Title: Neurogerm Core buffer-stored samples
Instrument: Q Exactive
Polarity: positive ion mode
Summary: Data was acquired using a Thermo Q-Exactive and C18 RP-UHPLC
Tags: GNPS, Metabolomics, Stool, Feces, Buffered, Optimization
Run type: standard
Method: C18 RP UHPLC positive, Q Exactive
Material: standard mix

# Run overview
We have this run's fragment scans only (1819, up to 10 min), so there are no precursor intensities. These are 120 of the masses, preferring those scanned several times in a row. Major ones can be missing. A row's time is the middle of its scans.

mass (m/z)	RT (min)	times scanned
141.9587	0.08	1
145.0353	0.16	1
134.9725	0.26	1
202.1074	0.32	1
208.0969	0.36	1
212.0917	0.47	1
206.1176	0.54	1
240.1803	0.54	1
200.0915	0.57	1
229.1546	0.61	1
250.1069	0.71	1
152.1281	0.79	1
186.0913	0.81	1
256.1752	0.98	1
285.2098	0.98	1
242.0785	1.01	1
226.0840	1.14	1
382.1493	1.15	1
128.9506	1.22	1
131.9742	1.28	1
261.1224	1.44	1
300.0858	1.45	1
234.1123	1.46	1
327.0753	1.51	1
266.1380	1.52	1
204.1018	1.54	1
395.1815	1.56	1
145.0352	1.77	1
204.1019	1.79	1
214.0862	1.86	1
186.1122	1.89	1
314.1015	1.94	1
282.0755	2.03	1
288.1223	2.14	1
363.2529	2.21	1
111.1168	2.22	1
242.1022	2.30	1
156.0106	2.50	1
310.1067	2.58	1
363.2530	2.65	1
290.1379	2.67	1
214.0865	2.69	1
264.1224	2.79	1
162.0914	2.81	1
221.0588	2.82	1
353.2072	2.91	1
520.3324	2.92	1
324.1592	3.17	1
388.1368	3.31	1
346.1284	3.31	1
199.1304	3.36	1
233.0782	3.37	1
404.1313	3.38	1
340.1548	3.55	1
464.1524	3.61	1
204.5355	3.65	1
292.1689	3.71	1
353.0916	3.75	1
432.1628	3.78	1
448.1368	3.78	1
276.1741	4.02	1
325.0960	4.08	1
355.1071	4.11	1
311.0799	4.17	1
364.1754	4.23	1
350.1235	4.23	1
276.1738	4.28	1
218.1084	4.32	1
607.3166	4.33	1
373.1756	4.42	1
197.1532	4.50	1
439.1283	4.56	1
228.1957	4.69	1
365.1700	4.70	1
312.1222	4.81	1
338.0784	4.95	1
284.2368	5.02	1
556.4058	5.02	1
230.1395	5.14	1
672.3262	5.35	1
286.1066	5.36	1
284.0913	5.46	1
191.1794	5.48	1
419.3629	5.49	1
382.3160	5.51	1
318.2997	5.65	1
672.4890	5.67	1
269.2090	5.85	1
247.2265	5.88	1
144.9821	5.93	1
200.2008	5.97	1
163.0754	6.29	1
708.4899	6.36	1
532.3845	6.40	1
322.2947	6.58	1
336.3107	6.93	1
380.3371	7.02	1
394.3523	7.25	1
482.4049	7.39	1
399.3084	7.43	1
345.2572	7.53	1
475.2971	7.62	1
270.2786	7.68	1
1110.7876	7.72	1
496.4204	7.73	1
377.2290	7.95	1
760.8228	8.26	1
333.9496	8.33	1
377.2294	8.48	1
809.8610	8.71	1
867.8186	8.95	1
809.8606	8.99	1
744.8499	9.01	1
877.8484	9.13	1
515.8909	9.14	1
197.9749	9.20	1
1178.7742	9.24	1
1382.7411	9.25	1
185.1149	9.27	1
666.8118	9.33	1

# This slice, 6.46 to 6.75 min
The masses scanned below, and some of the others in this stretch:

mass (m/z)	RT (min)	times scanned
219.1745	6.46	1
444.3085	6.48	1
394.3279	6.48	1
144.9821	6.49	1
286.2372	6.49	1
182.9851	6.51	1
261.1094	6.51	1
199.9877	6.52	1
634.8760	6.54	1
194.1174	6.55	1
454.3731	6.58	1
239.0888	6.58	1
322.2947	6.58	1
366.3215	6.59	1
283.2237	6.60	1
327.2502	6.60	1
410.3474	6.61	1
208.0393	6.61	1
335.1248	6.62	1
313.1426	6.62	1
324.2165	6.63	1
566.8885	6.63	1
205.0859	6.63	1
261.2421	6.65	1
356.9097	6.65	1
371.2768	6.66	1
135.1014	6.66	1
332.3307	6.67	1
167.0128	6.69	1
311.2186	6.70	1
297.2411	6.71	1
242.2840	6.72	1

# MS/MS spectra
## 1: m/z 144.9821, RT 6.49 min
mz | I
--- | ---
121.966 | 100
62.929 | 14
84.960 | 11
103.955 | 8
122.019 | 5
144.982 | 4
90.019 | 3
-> Likely inorganic or metal-containing ion.

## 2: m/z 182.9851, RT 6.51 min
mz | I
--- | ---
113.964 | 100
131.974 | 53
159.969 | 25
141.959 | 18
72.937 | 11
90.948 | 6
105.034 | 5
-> Likely inorganic or metal-containing ion.

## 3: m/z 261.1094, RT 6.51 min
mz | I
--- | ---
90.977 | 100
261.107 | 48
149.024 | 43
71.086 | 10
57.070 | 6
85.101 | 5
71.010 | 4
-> Low-mass fragments fit 71.086 C5H11+, 57.070 C4H9+. No confident formula. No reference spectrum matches.

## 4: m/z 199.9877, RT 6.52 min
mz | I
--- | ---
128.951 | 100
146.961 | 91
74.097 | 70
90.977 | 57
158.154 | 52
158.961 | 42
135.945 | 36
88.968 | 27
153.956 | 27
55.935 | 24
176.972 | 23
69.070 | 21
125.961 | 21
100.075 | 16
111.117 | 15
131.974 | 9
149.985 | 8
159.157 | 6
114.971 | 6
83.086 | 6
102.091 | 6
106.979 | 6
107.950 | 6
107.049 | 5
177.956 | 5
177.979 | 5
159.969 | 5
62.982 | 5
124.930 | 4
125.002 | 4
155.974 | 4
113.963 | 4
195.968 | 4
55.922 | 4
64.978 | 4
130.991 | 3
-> Likely inorganic or metal-containing ion.

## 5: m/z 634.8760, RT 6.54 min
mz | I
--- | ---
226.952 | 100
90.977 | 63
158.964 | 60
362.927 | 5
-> Likely salt cluster ion.

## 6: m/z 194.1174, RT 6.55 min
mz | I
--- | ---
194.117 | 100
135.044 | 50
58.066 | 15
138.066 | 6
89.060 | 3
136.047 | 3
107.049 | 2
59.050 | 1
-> Tentatively (4-carboxyphenyl)methyl-trimethylazanium, C[N+](C)(C)Cc1ccc(C(=O)O)cc1 (C11H16NO2, [M]+).
Assigned peaks: 58.066 C3H8N+; 135.044 C8H7O2+ loss of C3H9N; 194.117 C11H16NO2+ (precursor)
Candidates for C11H16NO2 [M]+, with the chance of each: (4-carboxyphenyl)methyl-trimethylazanium, C[N+](C)(C)Cc1ccc(C(=O)O)cc1: 0.57; (3-carboxyphenyl)methyl-trimethylazanium, C[N+](C)(C)Cc1cccc(C(=O)O)c1: 0.06; not listed: 0.37

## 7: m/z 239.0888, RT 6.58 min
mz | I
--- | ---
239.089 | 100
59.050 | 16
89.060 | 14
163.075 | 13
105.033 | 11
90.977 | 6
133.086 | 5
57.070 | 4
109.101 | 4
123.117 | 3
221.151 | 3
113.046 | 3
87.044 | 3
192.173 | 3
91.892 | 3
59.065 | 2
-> Tentatively Lactone G (AA-DEG), O=C1CCCCC(=O)OCCOCCO1 (C10H16O5, [M+Na]+). Another ion of the same compound would help confirm this.
Assigned peaks: 57.070 C4H9+; 59.050 C3H7O+; 87.044 C4H7O2+; 89.060 C4H9O2+; 105.033 C7H5O+; 109.101 C8H13+; 133.086 C6H13O3+; 163.075 C10H11O2+; 239.089 C10H16NaO5+ (precursor)

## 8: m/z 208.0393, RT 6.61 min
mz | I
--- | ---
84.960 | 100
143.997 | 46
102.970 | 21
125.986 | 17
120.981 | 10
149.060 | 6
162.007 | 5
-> Likely calcium adduct ion: CaC7H10N3O2+.

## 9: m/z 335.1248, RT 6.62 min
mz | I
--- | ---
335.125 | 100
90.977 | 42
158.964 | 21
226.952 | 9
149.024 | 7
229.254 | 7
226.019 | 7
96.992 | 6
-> Ion formula C19H20NaO4+; adduct and structure open. Another ion of the same compound would help confirm this.

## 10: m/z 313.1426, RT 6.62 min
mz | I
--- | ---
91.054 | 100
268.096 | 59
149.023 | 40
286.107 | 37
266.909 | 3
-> [M+H]+ of C19H20O4; probably Benzyl butyl phthalate, CCCCOC(=O)c1ccccc1C(=O)OCc1ccccc1 or a near isomer. Likely class: Benzene and substituted derivatives.
Assigned peaks: 91.054 C7H7+; 149.023 C8H5O3+

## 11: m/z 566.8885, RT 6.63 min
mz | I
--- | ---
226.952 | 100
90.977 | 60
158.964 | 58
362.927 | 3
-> Likely salt cluster ion.

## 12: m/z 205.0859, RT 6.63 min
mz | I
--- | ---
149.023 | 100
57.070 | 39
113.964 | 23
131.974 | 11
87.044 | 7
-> Likely Monobutyl phthalate, CCCCOC(=O)c1ccccc1C(=O)O (C12H14O4, [M+H-H2O]+).
Assigned peaks: 57.070 C4H9+ (piece *CCCC); 87.044 C4H7O2+; 149.023 C8H5O3+ (piece *C(=O)c1ccccc1C(=O)O)
Candidates for C12H14O4 [M+H-H2O]+, with the chance of each: Monobutyl phthalate, CCCCOC(=O)c1ccccc1C(=O)O: 0.72; not listed: 0.28

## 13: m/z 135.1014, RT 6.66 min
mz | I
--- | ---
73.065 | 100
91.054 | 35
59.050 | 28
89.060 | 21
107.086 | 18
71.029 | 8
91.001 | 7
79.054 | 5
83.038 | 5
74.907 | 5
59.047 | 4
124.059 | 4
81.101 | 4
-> Likely 2-(2-Ethoxyethoxy)ethanol, CCOCCOCCO (C6H14O3, [M+H]+). A better scan would help confirm this.
Assigned peaks: 59.050 C3H7O+ loss of C3H8O2; 73.065 C4H9O+ (piece *CCOCC); 89.060 C4H9O2+ loss of C2H6O
Candidates for C6H14O3 [M+H]+, with the chance of each: 2-(2-Ethoxyethoxy)ethanol, CCOCCOCCO: 0.75; not listed: 0.25

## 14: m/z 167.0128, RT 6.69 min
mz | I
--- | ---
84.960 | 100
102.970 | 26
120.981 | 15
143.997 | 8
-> Likely inorganic or metal-containing ion.

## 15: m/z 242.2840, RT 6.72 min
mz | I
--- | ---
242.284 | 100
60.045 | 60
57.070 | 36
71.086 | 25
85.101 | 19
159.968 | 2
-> Ion formula C16H36N+; adduct and structure open.
Assigned peaks: 57.070 C4H9+; 71.086 C5H11+; 85.101 C6H13+; 242.284 C16H36N+ (precursor)

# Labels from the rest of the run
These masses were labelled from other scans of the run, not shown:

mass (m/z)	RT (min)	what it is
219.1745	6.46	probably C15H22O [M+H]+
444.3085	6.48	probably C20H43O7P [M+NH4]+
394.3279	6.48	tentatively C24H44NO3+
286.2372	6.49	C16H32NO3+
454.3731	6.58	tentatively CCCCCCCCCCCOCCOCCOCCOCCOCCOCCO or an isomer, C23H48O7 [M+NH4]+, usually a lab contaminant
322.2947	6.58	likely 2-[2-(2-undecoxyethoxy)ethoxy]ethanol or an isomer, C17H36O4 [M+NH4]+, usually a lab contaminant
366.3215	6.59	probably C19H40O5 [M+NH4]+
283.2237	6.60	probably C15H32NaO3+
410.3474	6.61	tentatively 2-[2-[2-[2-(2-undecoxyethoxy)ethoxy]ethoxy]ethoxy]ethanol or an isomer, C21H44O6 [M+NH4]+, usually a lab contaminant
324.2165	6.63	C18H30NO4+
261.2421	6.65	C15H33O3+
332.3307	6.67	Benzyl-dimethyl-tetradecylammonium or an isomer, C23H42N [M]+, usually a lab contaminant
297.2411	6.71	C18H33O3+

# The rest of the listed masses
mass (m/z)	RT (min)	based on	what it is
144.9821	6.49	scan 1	probably an inorganic or metal-containing ion
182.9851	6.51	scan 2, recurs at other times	probably an inorganic or metal-containing ion (perhaps background, or a peak's tail)
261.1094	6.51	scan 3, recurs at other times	no label (perhaps background, or a peak's tail)
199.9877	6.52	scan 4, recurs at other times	probably an inorganic or metal-containing ion (perhaps background, or a peak's tail)
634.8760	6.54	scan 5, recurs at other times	probably a salt cluster ion (perhaps background, or a peak's tail)
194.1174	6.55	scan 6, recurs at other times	tentatively (4-carboxyphenyl)methyl-trimethylazanium, C11H16NO2 [M]+, usually a lab contaminant (perhaps background, or a peak's tail)
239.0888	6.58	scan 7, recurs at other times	tentatively Lactone G (AA-DEG), C10H16O5 [M+Na]+, usually a lab contaminant (perhaps background, or a peak's tail)
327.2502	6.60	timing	probably [M+Na]+ of the molecule that gives 322.2947 (likely 2-[2-(2-undecoxyethoxy)ethoxy]ethanol or an isomer), usually a lab contaminant
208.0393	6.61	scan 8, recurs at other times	probably a calcium adduct ion (perhaps background, or a peak's tail)
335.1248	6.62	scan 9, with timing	probably [M+Na]+ of the molecule that gives 313.1426 (likely Benzyl butyl phthalate or an isomer), usually a lab contaminant
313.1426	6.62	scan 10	likely Benzyl butyl phthalate or an isomer, C19H20O4 [M+H]+, usually a lab contaminant
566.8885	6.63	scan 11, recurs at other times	probably a salt cluster ion (perhaps background, or a peak's tail)
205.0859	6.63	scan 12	likely Monobutyl phthalate, C12H14O4 [M+H-H2O]+, usually a lab contaminant
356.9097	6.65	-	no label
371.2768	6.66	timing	probably [M+Na]+ of the molecule that gives 366.3215 (C19H40O5)
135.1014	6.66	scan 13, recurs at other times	likely 2-(2-Ethoxyethoxy)ethanol, C6H14O3 [M+H]+, usually a lab contaminant (perhaps background, or a peak's tail)
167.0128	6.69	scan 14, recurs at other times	probably an inorganic or metal-containing ion (perhaps background, or a peak's tail)
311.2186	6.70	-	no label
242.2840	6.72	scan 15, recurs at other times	C16H36N+ (perhaps background, or a peak's tail)

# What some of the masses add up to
- At 6.58 min, 2 masses probably come from one molecule, likely 2-[2-(2-undecoxyethoxy)ethoxy]ethanol or an isomer (C17H36O4), usually a lab contaminant: 322.2947 [M+NH4]+ and 327.2502 [M+Na]+.
- At 6.59 min, 2 masses probably come from one molecule, C19H40O5: 366.3215 [M+NH4]+ and 371.2768 [M+Na]+.
- At 6.62 min, 2 masses probably come from one molecule, likely Benzyl butyl phthalate or an isomer (C19H20O4), usually a lab contaminant: 313.1426 [M+H]+ and 335.1248 [M+Na]+.